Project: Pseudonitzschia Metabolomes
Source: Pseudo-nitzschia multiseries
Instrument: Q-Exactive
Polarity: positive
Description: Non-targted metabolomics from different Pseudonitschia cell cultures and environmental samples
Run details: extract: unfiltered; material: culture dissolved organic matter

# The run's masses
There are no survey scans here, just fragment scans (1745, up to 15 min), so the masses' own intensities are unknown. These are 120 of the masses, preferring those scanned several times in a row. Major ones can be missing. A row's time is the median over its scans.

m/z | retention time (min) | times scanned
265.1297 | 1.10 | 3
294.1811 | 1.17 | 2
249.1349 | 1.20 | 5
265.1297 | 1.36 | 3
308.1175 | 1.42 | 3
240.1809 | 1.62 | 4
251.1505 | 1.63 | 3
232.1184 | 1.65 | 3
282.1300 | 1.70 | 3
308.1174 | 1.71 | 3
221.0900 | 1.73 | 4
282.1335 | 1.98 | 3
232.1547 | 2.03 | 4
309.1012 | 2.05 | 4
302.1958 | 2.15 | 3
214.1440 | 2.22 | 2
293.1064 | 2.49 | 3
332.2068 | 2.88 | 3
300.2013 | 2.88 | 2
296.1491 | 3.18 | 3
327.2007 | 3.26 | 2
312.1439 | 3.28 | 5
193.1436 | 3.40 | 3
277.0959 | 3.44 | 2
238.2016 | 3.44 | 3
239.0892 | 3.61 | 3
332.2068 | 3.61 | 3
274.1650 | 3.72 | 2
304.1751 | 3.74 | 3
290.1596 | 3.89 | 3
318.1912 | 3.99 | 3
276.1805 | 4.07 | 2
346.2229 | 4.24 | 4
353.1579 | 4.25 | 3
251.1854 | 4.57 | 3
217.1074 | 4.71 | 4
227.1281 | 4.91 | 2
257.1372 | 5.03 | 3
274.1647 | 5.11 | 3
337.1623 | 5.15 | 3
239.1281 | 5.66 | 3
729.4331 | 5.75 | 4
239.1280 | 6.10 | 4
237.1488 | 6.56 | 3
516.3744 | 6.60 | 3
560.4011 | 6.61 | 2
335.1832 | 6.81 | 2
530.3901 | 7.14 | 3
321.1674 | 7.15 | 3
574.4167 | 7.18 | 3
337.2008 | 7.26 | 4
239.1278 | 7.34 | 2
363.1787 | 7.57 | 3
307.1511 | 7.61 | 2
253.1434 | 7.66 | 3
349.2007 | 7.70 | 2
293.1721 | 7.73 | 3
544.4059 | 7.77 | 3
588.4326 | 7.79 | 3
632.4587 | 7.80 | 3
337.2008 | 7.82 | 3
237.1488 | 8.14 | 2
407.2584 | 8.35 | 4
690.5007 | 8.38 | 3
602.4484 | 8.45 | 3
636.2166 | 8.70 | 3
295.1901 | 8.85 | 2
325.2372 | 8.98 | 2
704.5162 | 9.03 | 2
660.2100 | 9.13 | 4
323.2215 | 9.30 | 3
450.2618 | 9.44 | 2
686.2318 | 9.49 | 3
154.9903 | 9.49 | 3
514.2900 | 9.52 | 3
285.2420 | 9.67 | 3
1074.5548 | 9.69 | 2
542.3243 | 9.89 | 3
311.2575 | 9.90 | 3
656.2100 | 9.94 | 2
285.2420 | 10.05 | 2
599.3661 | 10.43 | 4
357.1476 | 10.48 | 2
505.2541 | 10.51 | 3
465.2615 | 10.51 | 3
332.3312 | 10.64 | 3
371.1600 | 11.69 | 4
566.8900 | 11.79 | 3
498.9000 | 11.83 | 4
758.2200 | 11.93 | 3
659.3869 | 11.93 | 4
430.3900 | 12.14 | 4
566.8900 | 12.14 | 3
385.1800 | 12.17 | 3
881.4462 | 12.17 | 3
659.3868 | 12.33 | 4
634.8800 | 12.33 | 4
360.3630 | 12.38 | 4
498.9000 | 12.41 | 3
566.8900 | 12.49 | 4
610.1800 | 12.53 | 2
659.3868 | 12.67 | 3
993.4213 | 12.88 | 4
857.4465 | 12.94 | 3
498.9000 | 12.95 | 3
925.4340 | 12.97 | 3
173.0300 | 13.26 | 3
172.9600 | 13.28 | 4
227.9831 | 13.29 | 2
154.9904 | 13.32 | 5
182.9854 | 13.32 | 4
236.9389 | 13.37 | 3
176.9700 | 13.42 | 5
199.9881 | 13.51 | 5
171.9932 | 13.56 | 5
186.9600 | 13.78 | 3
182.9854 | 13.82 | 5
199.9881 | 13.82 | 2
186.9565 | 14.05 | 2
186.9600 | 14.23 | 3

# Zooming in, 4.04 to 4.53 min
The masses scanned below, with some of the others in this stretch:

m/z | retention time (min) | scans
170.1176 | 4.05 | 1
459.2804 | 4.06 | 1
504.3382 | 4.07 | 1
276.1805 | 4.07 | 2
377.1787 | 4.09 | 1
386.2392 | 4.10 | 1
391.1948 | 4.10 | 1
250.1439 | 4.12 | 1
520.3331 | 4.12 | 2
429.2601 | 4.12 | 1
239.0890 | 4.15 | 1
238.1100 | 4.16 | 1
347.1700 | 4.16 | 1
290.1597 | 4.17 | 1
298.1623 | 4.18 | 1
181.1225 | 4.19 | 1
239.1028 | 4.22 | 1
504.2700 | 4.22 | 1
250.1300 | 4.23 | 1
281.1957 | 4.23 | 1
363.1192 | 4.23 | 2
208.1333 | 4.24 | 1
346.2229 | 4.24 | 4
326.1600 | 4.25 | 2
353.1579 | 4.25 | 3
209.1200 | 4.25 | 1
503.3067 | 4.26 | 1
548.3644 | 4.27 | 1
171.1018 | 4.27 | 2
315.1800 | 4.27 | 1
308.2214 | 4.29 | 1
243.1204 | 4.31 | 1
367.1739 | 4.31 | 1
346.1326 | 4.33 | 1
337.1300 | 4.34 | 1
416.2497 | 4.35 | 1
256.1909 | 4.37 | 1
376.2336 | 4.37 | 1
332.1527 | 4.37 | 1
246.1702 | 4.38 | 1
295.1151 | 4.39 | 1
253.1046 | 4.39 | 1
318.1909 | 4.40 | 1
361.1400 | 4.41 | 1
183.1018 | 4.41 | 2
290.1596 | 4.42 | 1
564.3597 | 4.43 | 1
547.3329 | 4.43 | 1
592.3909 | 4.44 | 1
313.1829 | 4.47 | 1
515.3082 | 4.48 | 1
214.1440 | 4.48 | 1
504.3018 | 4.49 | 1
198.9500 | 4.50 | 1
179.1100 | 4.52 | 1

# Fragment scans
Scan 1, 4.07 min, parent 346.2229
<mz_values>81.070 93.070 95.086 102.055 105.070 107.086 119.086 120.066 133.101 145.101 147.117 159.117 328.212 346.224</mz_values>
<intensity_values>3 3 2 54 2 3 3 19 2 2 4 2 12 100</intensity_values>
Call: Likely formula C17H31NO6 ([M+H]+, ion C17H32NO6+). (p = 0.75).
Peak assignments:
346.224: C17H32NO6+ precursor
328.212: C17H30NO5+ (loss of H2O)
159.117: C12H15+
147.117: C11H15+
133.101: C10H13+
120.066: C4H10NO3+
119.086: C9H11+
107.086: C8H11+
105.070: C8H9+
102.055: C4H8NO2+
95.086: C7H11+
93.070: C7H9+
81.070: C6H9+

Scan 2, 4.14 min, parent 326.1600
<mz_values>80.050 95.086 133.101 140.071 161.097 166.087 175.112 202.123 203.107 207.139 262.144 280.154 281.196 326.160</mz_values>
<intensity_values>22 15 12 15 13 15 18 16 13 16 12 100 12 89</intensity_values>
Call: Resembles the [M+H]+ spectrum of 3-Pyrrolidineacetic acid, 2-carboxy-4-[(1Z,3E,5R)-5-carboxy-1-methyl-1,3-hexadien-1-yl]-, (2S,3S,4S)- (CC(=CC=CC(C)C(=O)O)C1CNC(C(=O)O)C1CC(=O)O, m/z 312.1442); the precursor differs by +CH2. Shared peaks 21, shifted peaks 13. That gives C16H23NO6 ([M+H]+). Most simply one more CH2 (methylated form or homolog), position undetermined. The formula is firmer than the structure.
Peak assignments:
326.160: C16H24NO6+ precursor
280.154: C15H22NO4+ (loss of CH2O2)
262.144: C15H20NO3+ (loss of CH2O2 + H2O)
207.139: C13H19O2+
203.107: C13H15O2+
202.123: C13H16NO+
175.112: C12H15O+
166.087: C9H12NO2+
161.097: C11H13O+
140.071: C7H10NO2+
133.101: C10H13+
95.086: C7H11+
80.050: C5H6N+

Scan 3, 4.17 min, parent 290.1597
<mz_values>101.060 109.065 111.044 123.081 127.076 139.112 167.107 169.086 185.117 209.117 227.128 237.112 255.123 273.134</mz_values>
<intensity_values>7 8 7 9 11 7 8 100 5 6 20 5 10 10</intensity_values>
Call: Composition C13H24NO6+; not identified further. (p = 1.00).
Peak assignments:
273.134: C13H21O6+ (loss of NH3)
255.123: C13H19O5+ (loss of H2O + NH3)
237.112: C13H17O4+ (loss of 2 H2O + NH3)
227.128: C12H19O4+ (loss of CH5NO2)
209.117: C12H17O3+
185.117: C10H17O3+
169.086: C9H13O3+
167.107: C10H15O2+
139.112: C9H15O+
127.076: C7H11O2+
123.081: C8H11O+
111.044: C6H7O2+
109.065: C7H9O+
101.060: C5H9O2+

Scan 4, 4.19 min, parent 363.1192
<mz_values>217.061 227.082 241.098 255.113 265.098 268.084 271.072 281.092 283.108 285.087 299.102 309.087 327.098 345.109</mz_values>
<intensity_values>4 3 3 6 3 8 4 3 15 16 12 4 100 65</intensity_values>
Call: Likely formula C17H18N2O7 ([M+H]+, ion C17H19N2O7+). (p = 0.84).
Peak assignments:
345.109: C17H17N2O6+ (loss of H2O)
327.098: C17H15N2O5+ (loss of 2 H2O)
309.087: C17H13N2O4+ (loss of 3 H2O)
299.102: C16H15N2O4+ (loss of CH2O2 + H2O)
285.087: C15H13N2O4+ (loss of C2H6O3)
283.108: C16H15N2O3+ (loss of CH4O4)
271.072: C14H11N2O4+ (loss of C3H8O3)
255.113: C15H15N2O2+

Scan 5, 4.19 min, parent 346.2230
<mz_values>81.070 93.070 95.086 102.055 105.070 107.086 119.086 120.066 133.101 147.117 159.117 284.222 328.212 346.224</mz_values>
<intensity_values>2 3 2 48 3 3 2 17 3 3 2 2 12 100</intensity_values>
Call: Likely formula C17H31NO6 ([M+H]+, ion C17H32NO6+). (p = 0.75).
Peak assignments:
346.224: C17H32NO6+ precursor
328.212: C17H30NO5+ (loss of H2O)
284.222: C16H30NO3+ (loss of CH2O3)
159.117: C12H15+
147.117: C11H15+
133.101: C10H13+
120.066: C4H10NO3+
119.086: C9H11+
107.086: C8H11+
105.070: C8H9+
102.055: C4H8NO2+
95.086: C7H11+
93.070: C7H9+
81.070: C6H9+

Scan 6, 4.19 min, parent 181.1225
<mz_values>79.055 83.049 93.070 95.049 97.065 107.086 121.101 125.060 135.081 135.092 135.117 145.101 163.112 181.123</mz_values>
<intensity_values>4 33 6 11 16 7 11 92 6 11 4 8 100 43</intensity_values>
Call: Likely formula C11H16O2 ([M+H]+, ion C11H17O2+). (p = 0.95).
Peak assignments:
181.123: C11H17O2+ precursor
163.112: C11H15O+ (loss of H2O)
145.101: C11H13+ (loss of 2 H2O)
135.117: C10H15+ (loss of CH2O2)
135.081: C9H11O+ (loss of C2H6O)
125.060: C7H9O2+ (loss of C4H8)
121.101: C9H13+ (loss of C2H4O2)
107.086: C8H11+ (loss of C3H6O2)
97.065: C6H9O+ (loss of C5H8O)
95.049: C6H7O+ (loss of C5H10O)
93.070: C7H9+ (loss of C4H8O2)
83.049: C5H7O+ (loss of C6H10O)
79.055: C6H7+
Candidates for C11H16O2 [M+H]+, with the chance of each:
3-methyl-1-(7-oxabicyclo[2.2.1]heptan-2-yl)but-2-en-1-one, CC(C)=CC(=O)C1CC2CCC1O2 10%
2,2-dimethyl-5,6,7,8-tetrahydro-3H-chromen-4-one, CC1(C)CC(=O)C2=C(CCCC2)O1 6%
CC(C)=CC(=O)CC1CCCC1=O (in silico) 3%
something else 81%

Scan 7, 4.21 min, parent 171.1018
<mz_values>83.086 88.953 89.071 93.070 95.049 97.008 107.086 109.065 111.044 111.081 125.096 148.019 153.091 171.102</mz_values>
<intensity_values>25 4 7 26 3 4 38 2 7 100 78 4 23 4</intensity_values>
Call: Likely formula C9H14O3 ([M+H]+, ion C9H15O3+). (p = 0.87).
Peak assignments:
171.102: C9H15O3+ precursor
153.091: C9H13O2+ (loss of H2O)
125.096: C8H13O+ (loss of CH2O2)
111.081: C7H11O+ (loss of C2H4O2)
111.044: C6H7O2+ (loss of C3H8O)
107.086: C8H11+ (loss of CH2O2 + H2O)
93.070: C7H9+ (loss of C2H6O3)
83.086: C6H11+ (loss of C3H4O3)

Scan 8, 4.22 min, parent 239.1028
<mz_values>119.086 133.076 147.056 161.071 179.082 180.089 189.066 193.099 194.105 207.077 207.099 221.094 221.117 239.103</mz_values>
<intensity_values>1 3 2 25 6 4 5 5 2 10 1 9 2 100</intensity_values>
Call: Likely formula C11H14N2O4 ([M+H]+, ion C11H15N2O4+). (p = 0.98).
Peak assignments:
239.103: C11H15N2O4+ precursor
207.077: C10H11N2O3+ (loss of CH4O)
189.066: C10H9N2O2+
180.089: C9H12N2O2+•
179.082: C9H11N2O2+ (loss of C2H4O2)
161.071: C9H9N2O+ (loss of C2H6O3)
147.056: C8H7N2O+ (loss of C3H8O3)
133.076: C8H9N2+
119.086: C9H11+
Candidates for C11H14N2O4 [M+H]+, with the chance of each:
3-[5-(3-methoxy-3-oxopropyl)pyrazin-2-yl]propanoic acid, COC(=O)CCc1cnc(CCC(=O)O)cn1 17%
something else 83%

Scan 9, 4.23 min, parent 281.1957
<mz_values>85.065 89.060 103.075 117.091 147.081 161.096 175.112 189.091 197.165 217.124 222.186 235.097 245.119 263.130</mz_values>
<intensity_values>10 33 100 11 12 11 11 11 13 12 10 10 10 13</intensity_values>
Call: Likely formula C13H28O6 ([M+H]+, ion C13H29O6+). (p = 0.95). Likely class: Organooxygen compounds.
Peak assignments:
147.081: C10H11O+
117.091: C6H13O2+
103.075: C5H11O2+
89.060: C4H9O2+
85.065: C5H9O+

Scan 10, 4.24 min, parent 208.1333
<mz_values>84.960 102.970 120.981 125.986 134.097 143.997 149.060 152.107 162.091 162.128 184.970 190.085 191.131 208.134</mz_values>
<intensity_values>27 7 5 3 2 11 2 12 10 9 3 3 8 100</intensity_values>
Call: Composition C12H18NO2+; not identified further. This scan alone may not settle the call.

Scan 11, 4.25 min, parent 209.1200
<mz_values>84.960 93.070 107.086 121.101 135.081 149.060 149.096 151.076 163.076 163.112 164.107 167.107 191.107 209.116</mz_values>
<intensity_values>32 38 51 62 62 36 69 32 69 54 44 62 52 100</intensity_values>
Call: No formula scored well. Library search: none.

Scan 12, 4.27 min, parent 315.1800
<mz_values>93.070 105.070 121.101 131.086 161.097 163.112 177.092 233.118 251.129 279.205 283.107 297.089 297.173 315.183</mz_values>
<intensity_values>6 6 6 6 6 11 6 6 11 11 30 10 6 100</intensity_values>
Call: Low-mass fragments fit 163.112 C11H15O+, 131.086 C10H11+, 121.101 C9H13+, 105.070 C8H9+, 93.070 C7H9+. No formula scored well. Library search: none.

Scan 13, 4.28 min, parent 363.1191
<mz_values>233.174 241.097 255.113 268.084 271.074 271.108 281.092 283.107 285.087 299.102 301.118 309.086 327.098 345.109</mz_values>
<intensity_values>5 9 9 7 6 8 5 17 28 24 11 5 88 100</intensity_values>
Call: Likely formula C17H18N2O7 ([M+H]+, ion C17H19N2O7+). (p = 0.83).
Peak assignments:
345.109: C17H17N2O6+ (loss of H2O)
327.098: C17H15N2O5+ (loss of 2 H2O)
301.118: C16H17N2O4+ (loss of CH2O3)
299.102: C16H15N2O4+ (loss of CH2O2 + H2O)
285.087: C15H13N2O4+ (loss of C2H6O3)
283.107: C16H15N2O3+ (loss of CH4O4)
281.092: C16H13N2O3+
271.108: C15H15N2O3+ (loss of C2H4O4)
255.113: C15H15N2O2+
241.097: C14H13N2O2+

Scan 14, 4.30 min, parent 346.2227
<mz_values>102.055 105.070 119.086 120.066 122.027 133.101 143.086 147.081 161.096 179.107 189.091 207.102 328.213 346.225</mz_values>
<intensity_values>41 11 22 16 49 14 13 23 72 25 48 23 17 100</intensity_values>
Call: Likely formula C17H31NO6 ([M+H]+, ion C17H32NO6+). This scan alone may not settle the call. (p = 0.70).
Peak assignments:
346.225: C17H32NO6+ precursor
328.213: C17H30NO5+ (loss of H2O)
189.091: C12H13O2+
179.107: C11H15O2+
161.096: C11H13O+
147.081: C10H11O+
143.086: C11H11+
133.101: C10H13+
120.066: C4H10NO3+
119.086: C9H11+
105.070: C8H9+
102.055: C4H8NO2+

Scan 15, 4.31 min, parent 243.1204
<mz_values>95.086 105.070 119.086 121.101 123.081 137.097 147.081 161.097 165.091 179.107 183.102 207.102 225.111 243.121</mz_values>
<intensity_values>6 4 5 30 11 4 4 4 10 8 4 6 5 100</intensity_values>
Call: Low-mass fragments fit 119.086 C9H11+, 105.070 C8H9+. Tentative formulas, best first: C10H20NaO5+, score 0.27. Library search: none.

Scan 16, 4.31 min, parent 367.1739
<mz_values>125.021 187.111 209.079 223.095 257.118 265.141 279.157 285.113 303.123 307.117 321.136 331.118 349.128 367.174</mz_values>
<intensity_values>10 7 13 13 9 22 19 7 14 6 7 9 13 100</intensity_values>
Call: Precursor loses C6H12O6 to 187.111. No formula scored well. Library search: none.

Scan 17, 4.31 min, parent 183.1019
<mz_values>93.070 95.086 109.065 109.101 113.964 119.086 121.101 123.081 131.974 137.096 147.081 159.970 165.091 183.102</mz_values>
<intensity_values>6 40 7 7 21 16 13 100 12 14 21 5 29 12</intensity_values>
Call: Likely formula C10H14O3 ([M+H]+, ion C10H15O3+). (p = 0.88).
Peak assignments:
183.102: C10H15O3+ precursor
165.091: C10H13O2+ (loss of H2O)
147.081: C10H11O+ (loss of 2 H2O)
137.096: C9H13O+ (loss of CH2O2)
123.081: C8H11O+ (loss of C2H4O2)
121.101: C9H13+ (loss of CH2O3)
119.086: C9H11+ (loss of CH2O2 + H2O)
109.101: C8H13+ (loss of C2H2O3)
109.065: C7H9O+ (loss of C3H6O2)
95.086: C7H11+ (loss of C3H4O3)
93.070: C7H9+ (loss of C3H6O3)

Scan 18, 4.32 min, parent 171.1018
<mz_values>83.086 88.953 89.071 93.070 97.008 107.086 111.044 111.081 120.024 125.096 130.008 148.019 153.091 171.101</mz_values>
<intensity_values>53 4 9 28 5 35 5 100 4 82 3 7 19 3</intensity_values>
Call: Likely formula C9H14O3 ([M+H]+, ion C9H15O3+). (p = 0.87).
Peak assignments:
171.101: C9H15O3+ precursor
153.091: C9H13O2+ (loss of H2O)
125.096: C8H13O+ (loss of CH2O2)
111.081: C7H11O+ (loss of C2H4O2)
111.044: C6H7O2+ (loss of C3H8O)
107.086: C8H11+ (loss of CH2O2 + H2O)
93.070: C7H9+ (loss of C2H6O3)
83.086: C6H11+ (loss of C3H4O3)

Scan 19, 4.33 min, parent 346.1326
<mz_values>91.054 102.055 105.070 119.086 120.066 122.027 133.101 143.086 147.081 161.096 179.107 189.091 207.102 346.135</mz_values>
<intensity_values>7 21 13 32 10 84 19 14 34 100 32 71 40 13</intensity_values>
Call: Likely formula C15H23NO6S ([M+H]+, ion C15H24NO6S+). (p = 0.79).
Peak assignments:
346.135: C15H24NO6S+ precursor
207.102: C12H15O3+
189.091: C12H13O2+
179.107: C11H15O2+
161.096: C11H13O+
147.081: C10H11O+
143.086: C11H11+
133.101: C10H13+
122.027: C3H8NO2S+
120.066: C4H10NO3+
119.086: C9H11+
105.070: C8H9+
102.055: C4H8NO2+
91.054: C7H7+

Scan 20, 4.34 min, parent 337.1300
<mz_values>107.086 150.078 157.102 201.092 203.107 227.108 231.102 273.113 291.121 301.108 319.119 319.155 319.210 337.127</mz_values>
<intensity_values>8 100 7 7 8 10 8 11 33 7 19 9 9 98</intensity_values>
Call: Probably not a sample metabolite as such: calcium adduct ion, CaC14H26O5Na+. (p = 0.58)

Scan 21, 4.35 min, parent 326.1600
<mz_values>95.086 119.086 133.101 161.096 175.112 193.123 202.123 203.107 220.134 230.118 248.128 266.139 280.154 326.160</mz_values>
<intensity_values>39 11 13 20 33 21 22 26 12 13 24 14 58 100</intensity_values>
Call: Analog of 3-Pyrrolidineacetic acid, 2-carboxy-4-[(1Z,3E,5R)-5-carboxy-1-methyl-1,3-hexadien-1-yl]-, (2S,3S,4S)- (CC(=CC=CC(C)C(=O)O)C1CNC(C(=O)O)C1CC(=O)O); mass difference +14.0157, +CH2. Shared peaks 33, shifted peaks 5. That gives C16H23NO6 ([M+H]+). Reads as one more CH2 (methylated form or homolog). The scaffold is a hypothesis.
Peak assignments:
326.160: C16H24NO6+ precursor
280.154: C15H22NO4+ (loss of CH2O2)
266.139: C14H20NO4+ (loss of C2H4O2)
248.128: C14H18NO3+ (loss of C2H6O3)
230.118: C14H16NO2+
220.134: C13H18NO2+
203.107: C13H15O2+
202.123: C13H16NO+
193.123: C12H17O2+
175.112: C12H15O+
161.096: C11H13O+
133.101: C10H13+
119.086: C9H11+
95.086: C7H11+

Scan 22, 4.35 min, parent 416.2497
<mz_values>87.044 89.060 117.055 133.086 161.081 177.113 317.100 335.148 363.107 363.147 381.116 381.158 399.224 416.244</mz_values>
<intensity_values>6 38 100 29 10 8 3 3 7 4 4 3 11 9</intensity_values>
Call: Tentatively COC(=O)COCCOCCOCCOCCOCCOCCOCCO or a related isomer (C17H34O10, [M+NH4]+). (p = 0.52). Likely class: Carboxylic acids and derivatives.
Peak assignments:
399.224: C17H35O10+ (loss of NH3)
177.113: C8H17O4+
161.081: C7H13O4+
133.086: C6H13O3+
117.055: C5H9O3+
89.060: C4H9O2+
87.044: C4H7O2+
Candidates for C17H34O10 [M+NH4]+, with the chance of each:
COC(=O)COCCOCCOCCOCCOCCOCCOCCO 38%
something else 62%

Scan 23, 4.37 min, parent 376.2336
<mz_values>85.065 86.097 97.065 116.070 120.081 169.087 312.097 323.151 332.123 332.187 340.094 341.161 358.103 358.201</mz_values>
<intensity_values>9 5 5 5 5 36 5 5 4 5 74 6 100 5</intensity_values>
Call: Ion formula probably C18H34NO7+. This scan alone may not settle the call.

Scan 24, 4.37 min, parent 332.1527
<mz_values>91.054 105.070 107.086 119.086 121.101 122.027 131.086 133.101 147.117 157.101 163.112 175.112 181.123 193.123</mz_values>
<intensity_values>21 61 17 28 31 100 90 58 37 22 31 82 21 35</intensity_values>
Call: Likely formula C15H25NO5S ([M+H]+, ion C15H26NO5S+). (p = 0.75).
Peak assignments:
193.123: C12H17O2+
181.123: C11H17O2+
175.112: C12H15O+
163.112: C11H15O+
157.101: C12H13+
147.117: C11H15+
133.101: C10H13+
131.086: C10H11+
122.027: C3H8NO2S+
121.101: C9H13+
119.086: C9H11+
107.086: C8H11+
105.070: C8H9+
91.054: C7H7+

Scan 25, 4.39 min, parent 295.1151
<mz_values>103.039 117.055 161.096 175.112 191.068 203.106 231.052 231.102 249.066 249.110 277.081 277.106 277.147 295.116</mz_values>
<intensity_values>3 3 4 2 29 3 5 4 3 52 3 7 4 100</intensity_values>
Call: Composition C13H20NaO6+; not identified further. This ion alone may not settle the call. (p = 0.93).
Peak assignments:
295.116: C13H20NaO6+ precursor
277.106: C13H18NaO5+ (loss of H2O)
249.110: C12H18NaO4+ (loss of CH2O2)
203.106: C13H15O2+
191.068: C9H12NaO3+
175.112: C12H15O+
161.096: C11H13O+
117.055: C5H9O3+
103.039: C4H7O3+

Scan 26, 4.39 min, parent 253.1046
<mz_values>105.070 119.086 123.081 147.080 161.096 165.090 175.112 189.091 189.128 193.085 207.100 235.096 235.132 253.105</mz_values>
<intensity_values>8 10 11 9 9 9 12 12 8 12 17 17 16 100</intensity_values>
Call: Ion formula probably C11H18NaO5+. This scan alone may not settle the call. (p = 0.82).
Peak assignments:
253.105: C11H18NaO5+ precursor
207.100: C10H16NaO3+ (loss of CH2O2)
193.085: C9H14NaO3+ (loss of C2H4O2)
161.096: C11H13O+
147.080: C10H11O+
123.081: C8H11O+
119.086: C9H11+
105.070: C8H9+

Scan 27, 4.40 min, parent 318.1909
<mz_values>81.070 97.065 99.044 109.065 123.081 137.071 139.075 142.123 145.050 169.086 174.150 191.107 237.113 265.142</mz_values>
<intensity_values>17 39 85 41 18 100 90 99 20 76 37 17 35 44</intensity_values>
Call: Composition C15H28NO6+; not identified further. This scan alone may not settle the call. (p = 0.96).
Peak assignments:
237.113: C13H17O4+
191.107: C12H15O2+
174.150: C9H20NO2+
169.086: C9H13O3+
145.050: C6H9O4+
139.075: C8H11O2+
123.081: C8H11O+
109.065: C7H9O+
99.044: C5H7O2+
97.065: C6H9O+
81.070: C6H9+

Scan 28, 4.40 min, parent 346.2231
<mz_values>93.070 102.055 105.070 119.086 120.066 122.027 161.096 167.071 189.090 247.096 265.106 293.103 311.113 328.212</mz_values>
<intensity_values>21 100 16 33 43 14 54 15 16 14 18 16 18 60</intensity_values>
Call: Ion formula probably C17H32NO6+. (p = 0.69).
Peak assignments:
328.212: C17H30NO5+ (loss of H2O)
189.090: C12H13O2+
167.071: C9H11O3+
161.096: C11H13O+
120.066: C4H10NO3+
119.086: C9H11+
105.070: C8H9+
102.055: C4H8NO2+
93.070: C7H9+
Candidates for C17H31NO6 [M+H]+, with the chance of each:
COC(=O)CCCCCCCCCCC(=O)NC(C(=O)O)C(C)O 35%
CC(O)C(NC(=O)CCCCCCCCCCCC(=O)O)C(=O)O 11%
O=C(O)CCCCCCCCCCCC(=O)NC(CCO)C(=O)O (in silico) 3%
something else 51%

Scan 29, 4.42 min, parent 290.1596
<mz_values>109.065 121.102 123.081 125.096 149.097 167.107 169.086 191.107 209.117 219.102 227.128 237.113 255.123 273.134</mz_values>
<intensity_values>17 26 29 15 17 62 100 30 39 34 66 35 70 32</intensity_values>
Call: Composition C13H24NO6+; not identified further. (p = 1.00).
Peak assignments:
273.134: C13H21O6+ (loss of NH3)
255.123: C13H19O5+ (loss of H2O + NH3)
237.113: C13H17O4+ (loss of 2 H2O + NH3)
227.128: C12H19O4+ (loss of CH5NO2)
219.102: C13H15O3+
209.117: C12H17O3+
191.107: C12H15O2+
169.086: C9H13O3+
167.107: C10H15O2+
149.097: C10H13O+
125.096: C8H13O+
123.081: C8H11O+
121.102: C9H13+
109.065: C7H9O+

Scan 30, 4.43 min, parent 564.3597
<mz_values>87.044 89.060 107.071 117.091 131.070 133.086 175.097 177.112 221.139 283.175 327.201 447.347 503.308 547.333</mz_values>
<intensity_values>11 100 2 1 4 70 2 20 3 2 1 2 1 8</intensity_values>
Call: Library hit: dodecaethylene glycol; C24H50O13; [M+NH4]+; OCCOCCOCCOCCOCCOCCOCCOCCOCCOCCOCCOCCO. Class: Organooxygen compounds.
Peak assignments:
547.333: C24H51O13+ (loss of NH3)
221.139: C10H21O5+
177.112: C8H17O4+
175.097: C8H15O4+
133.086: C6H13O3+
131.070: C6H11O3+
117.091: C6H13O2+
89.060: C4H9O2+
87.044: C4H7O2+

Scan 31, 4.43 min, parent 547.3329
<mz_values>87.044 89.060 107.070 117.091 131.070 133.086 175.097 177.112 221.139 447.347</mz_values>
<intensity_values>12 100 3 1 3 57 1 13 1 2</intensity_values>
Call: Elutes with scan 30, and the two masses fit one molecule, C24H50O13, as [M+NH4]+ there and [M+H]+ here. That would make the ion C24H51O13+.
Peak assignments:
177.112: C8H17O4+
133.086: C6H13O3+
89.060: C4H9O2+
87.044: C4H7O2+

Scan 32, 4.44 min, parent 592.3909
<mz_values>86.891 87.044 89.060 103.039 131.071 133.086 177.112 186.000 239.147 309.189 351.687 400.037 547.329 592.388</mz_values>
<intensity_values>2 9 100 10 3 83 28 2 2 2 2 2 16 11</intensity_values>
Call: Tentatively OCCOCCOCCOCCOCCOCCCCOCCOCCOCCOCCOCCOCCO or a related isomer (C26H54O13, [M+NH4]+). (p = 0.50). Likely class: Organooxygen compounds.
Peak assignments:
592.388: C26H58NO13+ precursor
177.112: C8H17O4+
133.086: C6H13O3+
103.039: C4H7O3+
89.060: C4H9O2+
87.044: C4H7O2+

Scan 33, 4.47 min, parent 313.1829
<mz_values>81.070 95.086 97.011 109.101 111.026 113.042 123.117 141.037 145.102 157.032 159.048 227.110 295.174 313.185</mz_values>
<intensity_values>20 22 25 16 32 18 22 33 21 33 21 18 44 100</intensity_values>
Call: Ion formula probably C17H29O3S+. This scan alone may not settle the call. (p = 0.79).
Peak assignments:
313.185: C17H29O3S+ precursor
295.174: C17H27O2S+ (loss of H2O)
227.110: C12H19O2S+ (loss of C5H10O)
159.048: C7H11O2S+
157.032: C7H9O2S+
145.102: C11H13+
141.037: C7H9OS+
123.117: C9H15+
113.042: C6H9S+
111.026: C6H7S+
109.101: C8H13+
97.011: C5H5S+
95.086: C7H11+
81.070: C6H9+

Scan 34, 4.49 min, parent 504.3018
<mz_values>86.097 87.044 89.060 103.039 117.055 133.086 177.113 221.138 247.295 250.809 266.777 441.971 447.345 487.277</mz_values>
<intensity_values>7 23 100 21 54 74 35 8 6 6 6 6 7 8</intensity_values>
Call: Likely formula C21H42O12 ([M+NH4]+, ion C21H46NO12+). (p = 0.94). Likely class: Carboxylic acids and derivatives.
Peak assignments:
487.277: C21H43O12+ (loss of NH3)
221.138: C10H21O5+
177.113: C8H17O4+
133.086: C6H13O3+
117.055: C5H9O3+
103.039: C4H7O3+
89.060: C4H9O2+
87.044: C4H7O2+
Candidates for C21H42O12 [M+NH4]+, with the chance of each:
O=C(O)CCOCCOCCOCCOCCOCCOCCOCCOCCOCCO 14%
COC(=O)COCCOCCOCCOCCOCCOCCOCCOCCOCCO 7%
something else 79%

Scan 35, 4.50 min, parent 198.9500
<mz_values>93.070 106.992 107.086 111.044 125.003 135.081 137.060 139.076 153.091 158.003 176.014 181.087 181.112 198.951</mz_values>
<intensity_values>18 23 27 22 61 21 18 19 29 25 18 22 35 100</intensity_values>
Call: No formula scored well. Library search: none.

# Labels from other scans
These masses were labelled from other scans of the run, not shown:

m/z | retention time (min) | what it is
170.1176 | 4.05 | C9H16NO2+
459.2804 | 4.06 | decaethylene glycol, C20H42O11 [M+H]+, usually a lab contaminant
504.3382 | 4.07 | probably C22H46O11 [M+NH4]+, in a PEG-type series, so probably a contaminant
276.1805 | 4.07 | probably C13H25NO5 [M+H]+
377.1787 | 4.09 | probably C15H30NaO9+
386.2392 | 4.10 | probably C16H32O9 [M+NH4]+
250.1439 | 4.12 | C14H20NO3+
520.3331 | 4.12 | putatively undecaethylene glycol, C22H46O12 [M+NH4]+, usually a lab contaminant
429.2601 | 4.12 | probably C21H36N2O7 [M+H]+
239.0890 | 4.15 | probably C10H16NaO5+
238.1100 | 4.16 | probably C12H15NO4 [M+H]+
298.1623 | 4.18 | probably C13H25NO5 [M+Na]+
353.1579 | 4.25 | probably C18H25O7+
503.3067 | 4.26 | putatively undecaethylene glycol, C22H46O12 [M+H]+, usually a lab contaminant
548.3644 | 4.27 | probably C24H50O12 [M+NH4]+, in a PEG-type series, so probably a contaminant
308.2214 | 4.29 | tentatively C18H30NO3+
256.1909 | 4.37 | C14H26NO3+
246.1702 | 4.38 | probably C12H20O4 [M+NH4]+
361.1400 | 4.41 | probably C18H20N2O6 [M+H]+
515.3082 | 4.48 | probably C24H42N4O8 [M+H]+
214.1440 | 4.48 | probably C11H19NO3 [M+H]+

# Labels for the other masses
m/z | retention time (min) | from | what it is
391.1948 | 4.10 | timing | probably [M+Na]+ of the molecule that gives 386.2392 (C16H32O9)
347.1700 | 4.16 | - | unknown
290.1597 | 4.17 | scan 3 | C13H24NO6+
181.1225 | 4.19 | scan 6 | probably C11H16O2 [M+H]+
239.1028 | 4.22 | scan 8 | probably C11H14N2O4 [M+H]+
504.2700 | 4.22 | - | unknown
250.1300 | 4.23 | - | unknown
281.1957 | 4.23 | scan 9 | probably C13H28O6 [M+H]+
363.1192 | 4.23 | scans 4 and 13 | probably C17H18N2O7 [M+H]+
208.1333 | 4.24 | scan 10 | probably C12H18NO2+
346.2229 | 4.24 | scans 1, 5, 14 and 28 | probably C17H31NO6 [M+H]+
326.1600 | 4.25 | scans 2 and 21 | probably C16H23NO6 [M+H]+
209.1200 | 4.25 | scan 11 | unknown
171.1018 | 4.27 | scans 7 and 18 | probably C9H14O3 [M+H]+
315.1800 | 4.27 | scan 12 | unknown
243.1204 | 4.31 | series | likely a PEG-type polymer or detergent, one of a series with steps of C2H4O
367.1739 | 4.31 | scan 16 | unknown
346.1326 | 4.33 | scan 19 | probably C15H23NO6S [M+H]+
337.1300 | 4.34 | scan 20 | probably a calcium adduct ion
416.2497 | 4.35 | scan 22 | tentatively COC(=O)COCCOCCOCCOCCOCCOCCOCCO or an isomer, C17H34O10 [M+NH4]+, usually a lab contaminant
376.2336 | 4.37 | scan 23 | tentatively C18H34NO7+
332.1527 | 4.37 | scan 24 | probably C15H25NO5S [M+H]+
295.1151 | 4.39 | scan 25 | probably C13H20NaO6+
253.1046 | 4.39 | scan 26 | tentatively C11H18NaO5+
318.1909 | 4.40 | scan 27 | probably C15H28NO6+
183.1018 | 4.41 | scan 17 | probably C10H14O3 [M+H]+
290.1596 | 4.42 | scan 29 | C13H24NO6+
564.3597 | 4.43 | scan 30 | putatively dodecaethylene glycol, C24H50O13 [M+NH4]+, usually a lab contaminant
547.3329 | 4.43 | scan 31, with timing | probably [M+H]+ of the molecule that gives 564.3597 (putatively dodecaethylene glycol), usually a lab contaminant
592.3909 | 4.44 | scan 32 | tentatively OCCOCCOCCOCCOCCOCCCCOCCOCCOCCOCCOCCOCCO or an isomer, C26H54O13 [M+NH4]+, usually a lab contaminant
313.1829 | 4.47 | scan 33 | tentatively C17H29O3S+
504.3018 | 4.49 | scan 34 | probably C21H42O12 [M+NH4]+
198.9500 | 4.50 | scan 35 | unknown
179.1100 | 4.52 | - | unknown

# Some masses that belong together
- At 4.10 min, 2 masses probably come from one molecule, C16H32O9: 386.2392 [M+NH4]+ and 391.1948 [M+Na]+.
- At 4.43 min, 2 masses probably come from one molecule, putatively dodecaethylene glycol (C24H50O13), usually a lab contaminant: 564.3597 [M+NH4]+ and 547.3329 [M+H]+.